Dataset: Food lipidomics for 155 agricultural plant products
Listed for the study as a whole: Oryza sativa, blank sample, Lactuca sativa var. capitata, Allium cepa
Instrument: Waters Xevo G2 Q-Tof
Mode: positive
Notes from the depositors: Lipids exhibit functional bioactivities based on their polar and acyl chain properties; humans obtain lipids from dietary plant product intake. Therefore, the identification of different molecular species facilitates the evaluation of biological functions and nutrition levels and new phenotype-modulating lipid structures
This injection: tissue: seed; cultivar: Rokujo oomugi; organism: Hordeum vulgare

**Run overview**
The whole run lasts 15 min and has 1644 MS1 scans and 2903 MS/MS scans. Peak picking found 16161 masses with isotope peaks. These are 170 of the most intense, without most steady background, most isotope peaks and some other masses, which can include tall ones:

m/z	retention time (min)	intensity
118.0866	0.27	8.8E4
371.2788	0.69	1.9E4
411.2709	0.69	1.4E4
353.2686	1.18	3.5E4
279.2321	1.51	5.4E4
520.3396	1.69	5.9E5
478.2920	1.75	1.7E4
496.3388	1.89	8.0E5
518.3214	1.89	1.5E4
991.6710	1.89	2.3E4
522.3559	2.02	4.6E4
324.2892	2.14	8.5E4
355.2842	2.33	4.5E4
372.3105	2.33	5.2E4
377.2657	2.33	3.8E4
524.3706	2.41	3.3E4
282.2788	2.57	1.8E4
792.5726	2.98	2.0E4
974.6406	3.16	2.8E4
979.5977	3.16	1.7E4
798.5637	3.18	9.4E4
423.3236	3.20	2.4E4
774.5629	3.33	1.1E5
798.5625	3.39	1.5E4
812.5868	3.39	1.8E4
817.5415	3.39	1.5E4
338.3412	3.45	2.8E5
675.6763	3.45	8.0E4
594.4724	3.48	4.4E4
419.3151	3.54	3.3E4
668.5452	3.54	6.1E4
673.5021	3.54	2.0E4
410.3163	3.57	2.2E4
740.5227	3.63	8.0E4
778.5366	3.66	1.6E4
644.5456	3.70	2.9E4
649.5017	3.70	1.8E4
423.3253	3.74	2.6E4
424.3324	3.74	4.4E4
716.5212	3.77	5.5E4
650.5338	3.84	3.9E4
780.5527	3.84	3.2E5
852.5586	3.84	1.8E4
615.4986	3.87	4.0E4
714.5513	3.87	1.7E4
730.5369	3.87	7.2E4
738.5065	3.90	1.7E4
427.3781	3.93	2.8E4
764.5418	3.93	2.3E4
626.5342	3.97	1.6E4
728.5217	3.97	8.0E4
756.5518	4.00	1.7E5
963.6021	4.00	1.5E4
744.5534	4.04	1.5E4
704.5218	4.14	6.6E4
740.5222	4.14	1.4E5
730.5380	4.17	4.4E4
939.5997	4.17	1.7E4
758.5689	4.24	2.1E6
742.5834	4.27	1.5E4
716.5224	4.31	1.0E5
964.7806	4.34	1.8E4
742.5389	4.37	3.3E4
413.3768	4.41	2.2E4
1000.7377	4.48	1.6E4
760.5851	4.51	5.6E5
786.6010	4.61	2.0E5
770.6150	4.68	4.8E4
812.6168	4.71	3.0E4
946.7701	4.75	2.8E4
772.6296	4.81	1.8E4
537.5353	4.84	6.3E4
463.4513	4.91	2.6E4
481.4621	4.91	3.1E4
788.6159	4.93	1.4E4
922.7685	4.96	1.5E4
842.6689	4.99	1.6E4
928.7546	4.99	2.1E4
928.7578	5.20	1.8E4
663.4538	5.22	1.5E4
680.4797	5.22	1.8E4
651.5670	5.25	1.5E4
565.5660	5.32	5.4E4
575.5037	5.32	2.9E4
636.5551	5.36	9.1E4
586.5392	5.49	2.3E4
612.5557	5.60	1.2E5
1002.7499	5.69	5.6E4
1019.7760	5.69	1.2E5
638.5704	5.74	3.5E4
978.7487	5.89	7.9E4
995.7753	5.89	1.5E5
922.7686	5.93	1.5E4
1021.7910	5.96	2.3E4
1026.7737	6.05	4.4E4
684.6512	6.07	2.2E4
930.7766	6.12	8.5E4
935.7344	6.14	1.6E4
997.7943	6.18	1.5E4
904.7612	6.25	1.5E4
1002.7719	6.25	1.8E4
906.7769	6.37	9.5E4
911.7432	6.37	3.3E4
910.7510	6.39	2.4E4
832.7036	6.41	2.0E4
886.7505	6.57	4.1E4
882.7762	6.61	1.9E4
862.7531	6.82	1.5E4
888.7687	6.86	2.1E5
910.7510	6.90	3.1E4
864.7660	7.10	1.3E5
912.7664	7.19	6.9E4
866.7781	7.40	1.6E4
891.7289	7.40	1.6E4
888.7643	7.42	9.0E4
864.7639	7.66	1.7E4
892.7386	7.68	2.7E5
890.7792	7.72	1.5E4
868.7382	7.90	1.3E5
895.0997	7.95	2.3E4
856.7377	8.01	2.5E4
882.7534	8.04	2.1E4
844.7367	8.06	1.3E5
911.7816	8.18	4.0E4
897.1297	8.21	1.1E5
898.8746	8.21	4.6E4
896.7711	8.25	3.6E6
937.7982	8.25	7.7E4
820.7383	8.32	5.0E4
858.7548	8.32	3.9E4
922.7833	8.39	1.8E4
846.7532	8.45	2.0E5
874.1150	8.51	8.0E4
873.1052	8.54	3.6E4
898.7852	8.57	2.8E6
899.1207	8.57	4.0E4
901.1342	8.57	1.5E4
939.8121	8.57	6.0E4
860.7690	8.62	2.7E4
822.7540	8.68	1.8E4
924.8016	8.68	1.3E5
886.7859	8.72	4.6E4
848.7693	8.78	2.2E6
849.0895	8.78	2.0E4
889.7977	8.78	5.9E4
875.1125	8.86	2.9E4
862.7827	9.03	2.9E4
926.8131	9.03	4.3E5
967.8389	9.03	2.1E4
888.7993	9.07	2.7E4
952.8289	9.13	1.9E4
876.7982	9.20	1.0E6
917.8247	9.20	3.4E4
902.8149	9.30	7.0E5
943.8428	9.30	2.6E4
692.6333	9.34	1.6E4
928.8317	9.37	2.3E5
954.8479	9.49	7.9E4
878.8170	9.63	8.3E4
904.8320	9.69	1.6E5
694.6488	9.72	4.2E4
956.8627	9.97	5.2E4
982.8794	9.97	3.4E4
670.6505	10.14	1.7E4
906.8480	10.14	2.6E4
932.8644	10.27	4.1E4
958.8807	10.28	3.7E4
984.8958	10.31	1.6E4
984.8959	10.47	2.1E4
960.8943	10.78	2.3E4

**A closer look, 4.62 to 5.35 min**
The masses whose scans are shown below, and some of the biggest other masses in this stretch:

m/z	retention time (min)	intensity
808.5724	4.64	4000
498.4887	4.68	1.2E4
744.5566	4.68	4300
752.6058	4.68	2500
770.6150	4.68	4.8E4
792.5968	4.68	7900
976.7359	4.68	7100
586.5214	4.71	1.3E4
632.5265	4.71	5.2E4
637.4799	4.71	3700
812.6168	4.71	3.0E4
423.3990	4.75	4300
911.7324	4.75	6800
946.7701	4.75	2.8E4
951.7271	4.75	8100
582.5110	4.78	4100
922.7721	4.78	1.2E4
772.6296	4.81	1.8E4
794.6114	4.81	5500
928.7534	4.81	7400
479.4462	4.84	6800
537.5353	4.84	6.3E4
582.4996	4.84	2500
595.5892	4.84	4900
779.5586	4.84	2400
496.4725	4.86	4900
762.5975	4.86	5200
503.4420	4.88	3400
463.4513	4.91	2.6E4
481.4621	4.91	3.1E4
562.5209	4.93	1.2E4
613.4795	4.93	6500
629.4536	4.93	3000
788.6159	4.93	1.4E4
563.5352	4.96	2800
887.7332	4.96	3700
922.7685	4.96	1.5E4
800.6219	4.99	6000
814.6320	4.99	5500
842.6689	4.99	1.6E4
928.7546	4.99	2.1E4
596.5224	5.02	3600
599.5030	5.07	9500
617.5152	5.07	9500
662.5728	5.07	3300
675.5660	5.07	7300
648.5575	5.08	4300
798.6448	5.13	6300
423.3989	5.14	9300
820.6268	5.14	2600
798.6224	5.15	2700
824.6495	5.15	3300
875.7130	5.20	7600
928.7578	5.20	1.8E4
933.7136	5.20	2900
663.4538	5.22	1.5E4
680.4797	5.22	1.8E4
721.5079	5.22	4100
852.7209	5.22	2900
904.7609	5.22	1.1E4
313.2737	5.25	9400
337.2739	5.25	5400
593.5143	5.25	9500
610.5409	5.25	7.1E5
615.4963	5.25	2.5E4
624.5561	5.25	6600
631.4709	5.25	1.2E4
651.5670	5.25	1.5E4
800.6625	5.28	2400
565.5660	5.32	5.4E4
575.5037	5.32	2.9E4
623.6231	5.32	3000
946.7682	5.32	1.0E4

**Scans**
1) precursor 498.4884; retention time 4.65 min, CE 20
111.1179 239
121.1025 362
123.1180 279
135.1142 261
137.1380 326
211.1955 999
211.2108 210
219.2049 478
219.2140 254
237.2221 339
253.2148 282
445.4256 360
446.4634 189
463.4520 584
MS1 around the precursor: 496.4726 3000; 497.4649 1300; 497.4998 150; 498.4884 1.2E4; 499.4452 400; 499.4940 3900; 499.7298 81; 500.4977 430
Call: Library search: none. No formula scored well. Neutral losses: H2O + NH3 to 463.4520. Fragments with one fitting formula: 123.1180 C9H15+, 121.1025 C9H13+, 111.1179 C8H15+.

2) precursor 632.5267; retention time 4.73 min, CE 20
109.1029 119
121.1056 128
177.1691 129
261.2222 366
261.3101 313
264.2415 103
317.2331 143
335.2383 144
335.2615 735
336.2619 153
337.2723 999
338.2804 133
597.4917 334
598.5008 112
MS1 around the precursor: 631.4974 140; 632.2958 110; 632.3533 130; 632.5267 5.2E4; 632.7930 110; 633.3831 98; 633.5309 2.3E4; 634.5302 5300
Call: Composition C39H70NO5+; not identified further. Likely class: Glycerolipids.
Annotated peaks: 261.2222: C18H29O+; 317.2331: C17H33O5+; 335.2383: C24H31O+; 337.2723: C21H37O3+; 597.4917: C39H65O4+ (H2O + NH3 lost)

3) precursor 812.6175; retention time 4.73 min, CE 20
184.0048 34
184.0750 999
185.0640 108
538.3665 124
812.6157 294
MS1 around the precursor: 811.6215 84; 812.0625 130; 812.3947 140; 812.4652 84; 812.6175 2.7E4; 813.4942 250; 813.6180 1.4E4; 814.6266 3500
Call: Level 3: PC 38:3 | C46H86NO8P | [M+H]+.
Annotated peaks: 184.0750: C12H10NO+; 538.3665: C30H53NO5P+; 812.6157: C46H87NO8P+ (precursor)

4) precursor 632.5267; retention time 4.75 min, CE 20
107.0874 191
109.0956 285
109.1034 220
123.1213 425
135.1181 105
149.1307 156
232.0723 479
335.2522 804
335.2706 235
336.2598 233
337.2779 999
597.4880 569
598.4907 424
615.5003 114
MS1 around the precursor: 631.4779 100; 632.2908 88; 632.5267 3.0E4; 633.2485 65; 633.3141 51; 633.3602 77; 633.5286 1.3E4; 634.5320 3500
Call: Composition C39H70NO5+; not identified further.
Annotated peaks: 135.1181: C10H15+; 335.2706: C25H35+; 597.4880: C39H65O4+ (H2O + NH3 lost); 615.5003: C39H67O5+ (NH3 lost)

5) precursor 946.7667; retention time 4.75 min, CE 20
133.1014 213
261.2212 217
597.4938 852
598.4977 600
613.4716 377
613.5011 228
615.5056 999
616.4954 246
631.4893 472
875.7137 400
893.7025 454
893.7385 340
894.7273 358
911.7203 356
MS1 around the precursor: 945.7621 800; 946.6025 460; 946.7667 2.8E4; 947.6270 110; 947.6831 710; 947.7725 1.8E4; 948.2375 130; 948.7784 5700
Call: Composition C57H104NO9+; not identified further.
Annotated peaks: 133.1014: C10H13+; 261.2212: C18H29O+; 613.5011: C36H69O7+; 616.4954: C38H66NO5+; 631.4893: C39H67O6+; 875.7137: C57H95O6+; 893.7385: C54H101O9+ (C3H3N lost)

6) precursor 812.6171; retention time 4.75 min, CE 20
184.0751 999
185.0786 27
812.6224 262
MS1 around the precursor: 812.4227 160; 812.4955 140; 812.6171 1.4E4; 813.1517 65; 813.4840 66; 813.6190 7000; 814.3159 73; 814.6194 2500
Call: Lipid: PC 38:3 (C46H86NO8P, [M+H]+). Only the total of carbons and double bonds is known.
Annotated peaks: 184.0751: C12H10NO+; 812.6224: C46H87NO8P+ (precursor)

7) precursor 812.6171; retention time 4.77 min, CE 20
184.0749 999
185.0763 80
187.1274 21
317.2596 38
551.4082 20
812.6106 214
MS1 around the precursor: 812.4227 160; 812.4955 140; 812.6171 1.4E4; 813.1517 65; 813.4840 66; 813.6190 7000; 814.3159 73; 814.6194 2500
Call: Level 3: PC 38:3 | C46H86NO8P | [M+H]+. Only the total of carbons and double bonds is known.

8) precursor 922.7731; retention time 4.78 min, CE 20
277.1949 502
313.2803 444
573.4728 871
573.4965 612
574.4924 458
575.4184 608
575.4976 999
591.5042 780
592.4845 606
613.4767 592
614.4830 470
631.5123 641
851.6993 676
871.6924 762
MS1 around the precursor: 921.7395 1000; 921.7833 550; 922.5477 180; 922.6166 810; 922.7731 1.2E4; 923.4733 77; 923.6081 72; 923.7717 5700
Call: Composition C55H104NO9+; not identified further. A better scan would help confirm this.
Annotated peaks: 277.1949: C21H25+; 573.4728: C33H65O7+; 575.4184: C31H59O9+; 631.5123: C36H71O8+; 851.6993: C51H95O9+ (C4H9N lost)

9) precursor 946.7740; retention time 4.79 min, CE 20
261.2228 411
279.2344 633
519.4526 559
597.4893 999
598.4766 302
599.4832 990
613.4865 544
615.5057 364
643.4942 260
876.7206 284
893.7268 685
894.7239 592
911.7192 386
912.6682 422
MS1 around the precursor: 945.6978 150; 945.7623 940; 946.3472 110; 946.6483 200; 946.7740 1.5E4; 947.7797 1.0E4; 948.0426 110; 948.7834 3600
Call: Composition C57H104NO9+; not identified further. A better scan would help confirm this.
Annotated peaks: 261.2228: C18H29O+; 519.4526: C37H59O+; 597.4893: C39H65O4+; 599.4832: C35H67O7+; 613.4865: C39H65O5+; 643.4942: C40H67O6+; 893.7268: C57H97O7+ (2 H2O + NH3 lost); 894.7239: C56H96NO7+

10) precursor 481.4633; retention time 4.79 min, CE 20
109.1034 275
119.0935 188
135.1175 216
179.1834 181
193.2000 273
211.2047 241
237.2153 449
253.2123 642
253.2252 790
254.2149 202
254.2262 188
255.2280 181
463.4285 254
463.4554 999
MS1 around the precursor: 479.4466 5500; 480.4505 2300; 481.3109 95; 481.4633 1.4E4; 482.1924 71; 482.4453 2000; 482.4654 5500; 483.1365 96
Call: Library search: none. No formula scored well. Neutral losses: H2O to 463.4554. Fragments with one fitting formula: 135.1175 C10H15+.

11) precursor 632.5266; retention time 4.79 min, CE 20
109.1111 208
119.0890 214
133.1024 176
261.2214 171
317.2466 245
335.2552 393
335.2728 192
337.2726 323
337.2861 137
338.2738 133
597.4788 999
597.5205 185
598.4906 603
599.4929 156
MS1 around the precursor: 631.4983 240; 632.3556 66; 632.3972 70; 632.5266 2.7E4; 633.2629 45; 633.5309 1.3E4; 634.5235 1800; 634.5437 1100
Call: Tentative composition C39H70NO5+. Likely class: Glycerolipids.
Annotated peaks: 133.1024: C10H13+; 261.2214: C18H29O+; 317.2466: C21H33O2+; 335.2552: C21H35O3+; 335.2728: C25H35+; 337.2726: C21H37O3+

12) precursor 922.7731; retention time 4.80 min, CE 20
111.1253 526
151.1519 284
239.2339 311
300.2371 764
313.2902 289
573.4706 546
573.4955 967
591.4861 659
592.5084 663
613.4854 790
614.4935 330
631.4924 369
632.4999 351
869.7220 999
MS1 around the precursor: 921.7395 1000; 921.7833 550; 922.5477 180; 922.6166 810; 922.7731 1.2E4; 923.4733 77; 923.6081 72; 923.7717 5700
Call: Composition C55H104NO9+; not identified further. A better scan would help confirm this.
Annotated peaks: 313.2902: C23H37+; 573.4706: C33H65O7+; 869.7220: C55H97O7+ (2 H2O + NH3 lost)

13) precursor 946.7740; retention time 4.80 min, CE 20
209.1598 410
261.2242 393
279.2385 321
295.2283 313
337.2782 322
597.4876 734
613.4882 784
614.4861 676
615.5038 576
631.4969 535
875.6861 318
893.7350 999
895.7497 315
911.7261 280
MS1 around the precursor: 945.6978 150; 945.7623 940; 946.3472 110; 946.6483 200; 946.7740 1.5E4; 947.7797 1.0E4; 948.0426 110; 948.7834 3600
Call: Composition C57H104NO9+; not identified further. Likely class: Glycerolipids. A better scan would help confirm this.
Annotated peaks: 295.2283: C18H31O3+; 597.4876: C39H65O4+; 631.4969: C39H67O6+; 911.7261: C57H99O8+ (H2O + NH3 lost)

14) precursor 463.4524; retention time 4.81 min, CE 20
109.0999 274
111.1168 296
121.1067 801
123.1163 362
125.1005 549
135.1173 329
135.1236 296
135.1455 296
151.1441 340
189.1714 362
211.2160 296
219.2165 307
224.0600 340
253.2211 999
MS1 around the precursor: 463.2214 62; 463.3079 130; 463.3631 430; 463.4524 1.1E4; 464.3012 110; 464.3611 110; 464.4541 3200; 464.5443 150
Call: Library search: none. No formula scored well. Fragments with one fitting formula: 135.1173 C10H15+, 111.1168 C8H15+.

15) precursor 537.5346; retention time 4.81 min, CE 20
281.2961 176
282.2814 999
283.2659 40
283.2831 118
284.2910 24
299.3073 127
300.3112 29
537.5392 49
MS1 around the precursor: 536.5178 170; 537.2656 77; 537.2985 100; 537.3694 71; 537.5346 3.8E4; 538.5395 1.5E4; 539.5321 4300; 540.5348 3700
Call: [M+H]+ of C34H68N2O2; a weak lead is N-[2-(hexadecanoylamino)ethyl]hexadecanamide, CCCCCCCCCCCCCCCC(=O)NCCNC(=O)CCCCCCCCCCCCCCC or something close to it. Likely class: Fatty Acyls.
Annotated peaks: 281.2961: C18H37N2+; 282.2814: C18H36NO+; 299.3073: C18H39N2O+; 537.5392: C34H69N2O2+ (precursor)

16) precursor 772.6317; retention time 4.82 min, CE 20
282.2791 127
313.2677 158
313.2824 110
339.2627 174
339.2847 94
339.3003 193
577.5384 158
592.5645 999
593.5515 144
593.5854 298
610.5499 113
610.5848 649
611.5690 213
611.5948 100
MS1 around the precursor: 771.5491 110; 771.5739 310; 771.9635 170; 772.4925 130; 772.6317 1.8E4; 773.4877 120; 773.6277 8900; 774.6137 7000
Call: Likely the lipid HexCer 38:1;O3 (C44H85NO9, [M+H]+).
Annotated peaks: 282.2791: C18H36NO+; 577.5384: C41H69O+; 592.5645: C38H74NO3+; 593.5515: C38H73O4+; 593.5854: C39H77O3+; 611.5948: C39H79O4+

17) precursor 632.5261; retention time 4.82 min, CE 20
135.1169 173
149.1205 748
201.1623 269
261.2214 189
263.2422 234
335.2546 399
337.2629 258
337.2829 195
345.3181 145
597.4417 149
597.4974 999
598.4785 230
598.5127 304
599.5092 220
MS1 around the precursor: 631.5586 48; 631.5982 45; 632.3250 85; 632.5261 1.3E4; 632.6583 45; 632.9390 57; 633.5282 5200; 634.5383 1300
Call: Composition C39H70NO5+; not identified further.

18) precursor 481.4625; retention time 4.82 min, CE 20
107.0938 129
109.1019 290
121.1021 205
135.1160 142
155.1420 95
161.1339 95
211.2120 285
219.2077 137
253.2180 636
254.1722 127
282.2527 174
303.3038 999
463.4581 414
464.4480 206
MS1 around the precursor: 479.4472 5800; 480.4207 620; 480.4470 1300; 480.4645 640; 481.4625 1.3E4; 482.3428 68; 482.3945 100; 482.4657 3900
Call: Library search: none. No formula scored well. Fragments with one fitting formula: 121.1021 C9H13+, 109.1019 C8H13+.

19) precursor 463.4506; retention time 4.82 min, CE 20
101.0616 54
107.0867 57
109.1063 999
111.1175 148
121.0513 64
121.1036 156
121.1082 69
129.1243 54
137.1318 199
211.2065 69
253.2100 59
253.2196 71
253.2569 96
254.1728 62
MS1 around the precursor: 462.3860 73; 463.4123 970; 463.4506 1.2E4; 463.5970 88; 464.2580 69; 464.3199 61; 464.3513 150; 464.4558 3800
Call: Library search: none. No formula scored well. Fragments with one fitting formula: 111.1175 C8H15+, 107.0867 C8H11+.

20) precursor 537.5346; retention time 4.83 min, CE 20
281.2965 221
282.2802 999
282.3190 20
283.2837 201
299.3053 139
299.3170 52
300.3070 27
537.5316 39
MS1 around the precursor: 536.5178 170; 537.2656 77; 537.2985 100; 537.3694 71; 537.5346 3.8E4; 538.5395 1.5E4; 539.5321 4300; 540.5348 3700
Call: [M+H]+ of C34H68N2O2; a weak lead is N-[2-(hexadecanoylamino)ethyl]hexadecanamide, CCCCCCCCCCCCCCCC(=O)NCCNC(=O)CCCCCCCCCCCCCCC or something close to it.
Annotated peaks: 281.2965: C18H37N2+; 282.2802: C18H36NO+; 299.3053: C18H39N2O+; 537.5316: C34H69N2O2+ (precursor)

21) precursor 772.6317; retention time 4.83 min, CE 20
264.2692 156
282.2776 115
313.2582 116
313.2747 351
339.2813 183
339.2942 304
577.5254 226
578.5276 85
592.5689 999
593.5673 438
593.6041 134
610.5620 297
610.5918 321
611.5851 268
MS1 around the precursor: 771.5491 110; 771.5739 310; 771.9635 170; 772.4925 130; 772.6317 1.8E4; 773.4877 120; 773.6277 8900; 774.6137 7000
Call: Ion C44H86NO9+, likely [M+H]+ of C44H85NO9; structure open.
Annotated peaks: 264.2692: C18H34N+; 282.2776: C18H36NO+; 313.2747: C19H37O3+; 592.5689: C38H74NO3+; 593.5673: C42H73O+; 593.6041: C43H77+; 610.5918: C42H76NO+

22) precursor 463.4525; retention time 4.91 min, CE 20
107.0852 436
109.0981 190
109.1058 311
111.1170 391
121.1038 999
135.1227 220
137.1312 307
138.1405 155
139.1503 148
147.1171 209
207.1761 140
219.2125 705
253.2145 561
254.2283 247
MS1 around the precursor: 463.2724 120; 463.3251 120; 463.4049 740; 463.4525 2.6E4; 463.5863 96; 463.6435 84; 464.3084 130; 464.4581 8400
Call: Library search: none. No formula scored well. Fragments with one fitting formula: 147.1171 C11H15+, 111.1170 C8H15+, 107.0852 C8H11+.

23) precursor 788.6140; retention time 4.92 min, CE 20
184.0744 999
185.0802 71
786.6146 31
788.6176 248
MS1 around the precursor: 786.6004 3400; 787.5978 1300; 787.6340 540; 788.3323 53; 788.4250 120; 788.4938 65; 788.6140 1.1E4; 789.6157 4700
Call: phosphatidylcholine; PC 36:1; C44H86NO8P; [M+H]+.

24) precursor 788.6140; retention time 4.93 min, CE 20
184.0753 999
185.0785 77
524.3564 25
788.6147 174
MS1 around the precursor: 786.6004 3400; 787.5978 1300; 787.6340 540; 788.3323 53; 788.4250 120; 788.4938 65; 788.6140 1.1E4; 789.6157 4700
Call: phosphatidylcholine; PC 36:1; C44H86NO8P; [M+H]+.
Annotated peaks: 184.0753: C12H10NO+; 788.6147: C44H87NO8P+ (precursor)

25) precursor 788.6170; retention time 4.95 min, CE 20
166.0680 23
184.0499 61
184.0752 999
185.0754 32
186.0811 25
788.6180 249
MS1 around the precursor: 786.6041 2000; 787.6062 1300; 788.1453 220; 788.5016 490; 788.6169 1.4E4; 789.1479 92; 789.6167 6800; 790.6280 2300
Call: Lipid: PC 36:1 (C44H86NO8P, [M+H]+). Only the total of carbons and double bonds is known.
Annotated peaks: 184.0752: C12H10NO+; 788.6180: C44H87NO8P+ (precursor)

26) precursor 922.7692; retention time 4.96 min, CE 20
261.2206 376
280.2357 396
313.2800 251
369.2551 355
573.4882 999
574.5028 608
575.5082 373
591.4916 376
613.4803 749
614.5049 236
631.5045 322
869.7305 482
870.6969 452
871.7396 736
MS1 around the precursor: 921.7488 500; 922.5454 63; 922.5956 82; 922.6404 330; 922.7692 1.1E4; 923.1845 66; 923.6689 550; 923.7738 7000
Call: Composition C55H104NO9+; not identified further. A better scan would help confirm this.
Annotated peaks: 261.2206: C18H29O+; 369.2551: C28H33+; 573.4882: C37H65O4+; 574.5028: C33H68NO6+; 575.5082: C37H67O4+

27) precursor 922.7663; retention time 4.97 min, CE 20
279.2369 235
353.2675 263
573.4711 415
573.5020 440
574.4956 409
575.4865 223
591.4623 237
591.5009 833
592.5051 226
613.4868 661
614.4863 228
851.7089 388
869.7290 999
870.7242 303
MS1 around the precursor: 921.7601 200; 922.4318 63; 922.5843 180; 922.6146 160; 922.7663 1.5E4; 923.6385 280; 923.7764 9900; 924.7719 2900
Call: Composition C55H104NO9+; not identified further.
Annotated peaks: 353.2675: C21H37O4+; 573.4711: C33H65O7+; 575.4865: C33H67O7+; 591.4623: C36H63O6+; 591.5009: C37H67O5+; 851.7089: C55H95O6+; 869.7290: C55H97O7+ (2 H2O + NH3 lost); 870.7242: C54H96NO7+

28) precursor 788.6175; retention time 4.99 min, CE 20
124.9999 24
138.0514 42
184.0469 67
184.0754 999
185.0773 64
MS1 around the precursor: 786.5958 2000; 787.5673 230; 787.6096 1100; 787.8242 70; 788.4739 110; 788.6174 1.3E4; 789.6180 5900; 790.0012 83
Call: PC 36:1, C44H86NO8P, [M+H]+; phosphatidylcholine by its class-specific fragments.
Annotated peaks: 184.0754: C12H10NO+

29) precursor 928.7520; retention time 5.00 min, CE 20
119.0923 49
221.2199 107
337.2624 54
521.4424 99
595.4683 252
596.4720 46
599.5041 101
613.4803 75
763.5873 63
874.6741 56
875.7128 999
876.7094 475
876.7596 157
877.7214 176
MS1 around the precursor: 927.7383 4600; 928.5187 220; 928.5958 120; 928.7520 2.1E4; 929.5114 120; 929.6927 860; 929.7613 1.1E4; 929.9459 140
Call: Tentative composition C57H102NO8+.
Annotated peaks: 521.4424: C29H61O7+; 595.4683: C39H63O4+; 599.5041: C39H67O4+; 613.4803: C39H65O5+; 875.7128: C57H95O6+ (2 H2O + NH3 lost); 876.7094: C56H94NO6+

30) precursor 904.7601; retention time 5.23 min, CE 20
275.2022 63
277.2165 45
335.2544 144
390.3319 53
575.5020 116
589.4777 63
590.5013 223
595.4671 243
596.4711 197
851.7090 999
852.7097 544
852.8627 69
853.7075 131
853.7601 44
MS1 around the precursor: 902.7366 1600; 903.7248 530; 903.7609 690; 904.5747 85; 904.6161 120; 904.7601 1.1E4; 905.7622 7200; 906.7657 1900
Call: Tentative composition C55H102NO8+.
Annotated peaks: 275.2022: C18H27O2+; 277.2165: C18H29O2+; 575.5020: C37H67O4+; 589.4777: C37H65O5+; 590.5013: C33H68NO7+; 851.7090: C55H95O6+ (2 H2O + NH3 lost); 852.7097: C54H94NO6+

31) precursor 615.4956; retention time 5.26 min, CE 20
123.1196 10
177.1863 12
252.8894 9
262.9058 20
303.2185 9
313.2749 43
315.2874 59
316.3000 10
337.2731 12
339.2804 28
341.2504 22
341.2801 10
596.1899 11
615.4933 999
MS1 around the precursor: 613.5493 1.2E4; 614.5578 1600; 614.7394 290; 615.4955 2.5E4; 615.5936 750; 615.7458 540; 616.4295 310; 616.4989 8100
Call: Composition C37H68NaO5+; not identified further. This ion alone may not settle the call.

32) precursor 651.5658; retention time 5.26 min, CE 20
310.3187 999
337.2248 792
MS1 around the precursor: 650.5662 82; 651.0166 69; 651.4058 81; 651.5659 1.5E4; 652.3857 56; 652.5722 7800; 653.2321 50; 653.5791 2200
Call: Composition C39H75N2O5+; not identified further. This ion alone may not settle the call. Some main peaks are unassigned, so the spectrum may be mixed.

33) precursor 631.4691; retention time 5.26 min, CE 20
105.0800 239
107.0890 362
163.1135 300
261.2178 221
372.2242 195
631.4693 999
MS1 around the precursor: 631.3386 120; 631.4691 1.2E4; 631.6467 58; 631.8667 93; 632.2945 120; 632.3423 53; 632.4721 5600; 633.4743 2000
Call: Elutes with scan 31, and the two masses fit one molecule, C37H68O5, as [M+Na]+ there and [M+K]+ here. The ion is then C37H68KO5+.

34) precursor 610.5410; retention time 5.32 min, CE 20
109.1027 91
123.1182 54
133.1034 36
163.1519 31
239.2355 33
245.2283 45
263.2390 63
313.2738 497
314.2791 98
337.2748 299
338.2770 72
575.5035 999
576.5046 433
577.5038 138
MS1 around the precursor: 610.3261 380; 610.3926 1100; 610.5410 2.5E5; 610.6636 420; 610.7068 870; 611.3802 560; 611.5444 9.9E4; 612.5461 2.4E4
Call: Appears at about the same time as scan 31, and the two masses fit one molecule, C37H68O5, as [M+Na]+ there and [M+NH4]+ here. Lipid: DG 16:0_18:2 (C37H68O5, [M+NH4]+).
Annotated peaks: 123.1182: C9H15+; 245.2283: C18H29+; 263.2390: C18H31O+; 313.2738: C19H37O3+; 337.2748: C21H37O3+; 575.5035: C37H67O4+ (H2O + NH3 lost)

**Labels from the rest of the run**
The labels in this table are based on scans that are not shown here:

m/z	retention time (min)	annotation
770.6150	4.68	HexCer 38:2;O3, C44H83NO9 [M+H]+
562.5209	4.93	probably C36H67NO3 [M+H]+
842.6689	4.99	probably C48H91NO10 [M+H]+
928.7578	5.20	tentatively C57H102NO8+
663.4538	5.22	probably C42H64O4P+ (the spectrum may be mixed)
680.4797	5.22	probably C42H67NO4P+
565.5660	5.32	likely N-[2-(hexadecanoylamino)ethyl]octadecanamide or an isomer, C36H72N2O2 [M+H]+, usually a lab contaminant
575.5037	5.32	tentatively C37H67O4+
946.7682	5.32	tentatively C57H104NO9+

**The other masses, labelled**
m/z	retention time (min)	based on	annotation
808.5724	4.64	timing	probably [M+K]+ of the molecule that gives 770.6150 (HexCer 38:2;O3)
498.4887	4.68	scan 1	no label
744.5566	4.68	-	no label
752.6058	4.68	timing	probably [M+H-H2O]+ of the molecule that gives 770.6150 (HexCer 38:2;O3)
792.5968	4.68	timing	probably [M+Na]+ of the molecule that gives 770.6150 (HexCer 38:2;O3)
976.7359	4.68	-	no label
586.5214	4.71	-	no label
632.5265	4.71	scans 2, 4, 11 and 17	C39H70NO5+
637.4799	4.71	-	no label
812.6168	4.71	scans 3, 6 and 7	PC 38:3, C46H86NO8P [M+H]+
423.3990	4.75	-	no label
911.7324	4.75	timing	probably [M+H-H2O]+ of the molecule that gives 946.7701 (C57H100O9)
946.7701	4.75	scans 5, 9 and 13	C57H104NO9+, which with 951.7271 and 911.7324 fits [M+NH4]+ of C57H100O9
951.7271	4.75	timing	probably [M+Na]+ of the molecule that gives 946.7701 (C57H100O9)
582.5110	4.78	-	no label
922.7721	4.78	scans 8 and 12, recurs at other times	probably C55H104NO9+ (perhaps background, or a peak's tail)
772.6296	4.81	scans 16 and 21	likely HexCer 38:1;O3, C44H85NO9 [M+H]+
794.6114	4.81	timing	probably [M+Na]+ of the molecule that gives 772.6296 (likely HexCer 38:1;O3)
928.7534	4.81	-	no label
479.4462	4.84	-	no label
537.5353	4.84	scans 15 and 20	tentatively N-[2-(hexadecanoylamino)ethyl]hexadecanamide or an isomer, C34H68N2O2 [M+H]+, usually a lab contaminant
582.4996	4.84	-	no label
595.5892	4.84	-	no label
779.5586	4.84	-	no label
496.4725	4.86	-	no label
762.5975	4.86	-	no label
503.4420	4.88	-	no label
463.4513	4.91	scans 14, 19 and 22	no label
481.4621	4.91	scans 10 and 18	no label
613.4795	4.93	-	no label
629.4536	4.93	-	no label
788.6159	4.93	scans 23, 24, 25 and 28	PC 36:1, C44H86NO8P [M+H]+
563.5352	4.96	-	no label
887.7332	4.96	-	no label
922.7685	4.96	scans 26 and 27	probably C55H104NO9+
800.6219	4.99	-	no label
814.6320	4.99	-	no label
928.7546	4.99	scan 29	tentatively C57H102NO8+
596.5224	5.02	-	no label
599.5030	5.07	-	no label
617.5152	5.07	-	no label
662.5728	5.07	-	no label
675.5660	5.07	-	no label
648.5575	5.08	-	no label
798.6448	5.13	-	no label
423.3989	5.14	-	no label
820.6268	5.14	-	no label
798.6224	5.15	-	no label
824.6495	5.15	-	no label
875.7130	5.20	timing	probably [M+H-2H2O]+ of the molecule that gives 928.7578 (tentatively C57H98O8)
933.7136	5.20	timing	probably [M+Na]+ of the molecule that gives 928.7578 (tentatively C57H98O8)
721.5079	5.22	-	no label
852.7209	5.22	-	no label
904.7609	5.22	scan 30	tentatively C55H102NO8+
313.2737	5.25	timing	probably an in-source fragment of the molecule that gives 610.5409 (DG 16:0_18:2)
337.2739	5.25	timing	probably an in-source fragment of the molecule that gives 610.5409 (DG 16:0_18:2)
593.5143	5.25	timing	probably [M+H]+ of the molecule that gives 610.5409 (DG 16:0_18:2)
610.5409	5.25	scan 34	DG 16:0_18:2, C37H68O5 [M+NH4]+
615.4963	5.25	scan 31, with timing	probably [M+Na]+ of the molecule that gives 610.5409 (DG 16:0_18:2)
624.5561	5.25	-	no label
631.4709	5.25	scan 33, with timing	probably [M+K]+ of the molecule that gives 610.5409 (DG 16:0_18:2)
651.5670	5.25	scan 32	probably C39H75N2O5+ (the spectrum may be mixed)
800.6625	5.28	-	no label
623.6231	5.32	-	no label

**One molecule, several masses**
- At 4.68 min, 4 masses probably come from one molecule, HexCer 38:2;O3 (C44H83NO9): 770.6150 [M+H]+, 792.5968 [M+Na]+, 808.5724 [M+K]+ and 752.6058 [M+H-H2O]+.
- At 4.75 min, 3 masses probably come from one molecule, C57H100O9: 946.7701 [M+NH4]+, 951.7271 [M+Na]+ and 911.7324 [M+H-H2O]+.
- At 4.81 min, 2 masses probably come from one molecule, likely HexCer 38:1;O3 (C44H85NO9): 772.6296 [M+H]+ and 794.6114 [M+Na]+.
- At 5.20 min, 3 masses probably come from one molecule, C57H98O8: 928.7578 [M+NH4]+, 933.7136 [M+Na]+ and 875.7130 [M+H-2H2O]+.
- At 5.25 min, 6 masses probably come from one molecule, DG 16:0_18:2 (C37H68O5): 610.5409 [M+NH4]+, 593.5143 [M+H]+, 615.4963 [M+Na]+, 631.4709 [M+K]+, 313.2737 fragment and 337.2739 fragment.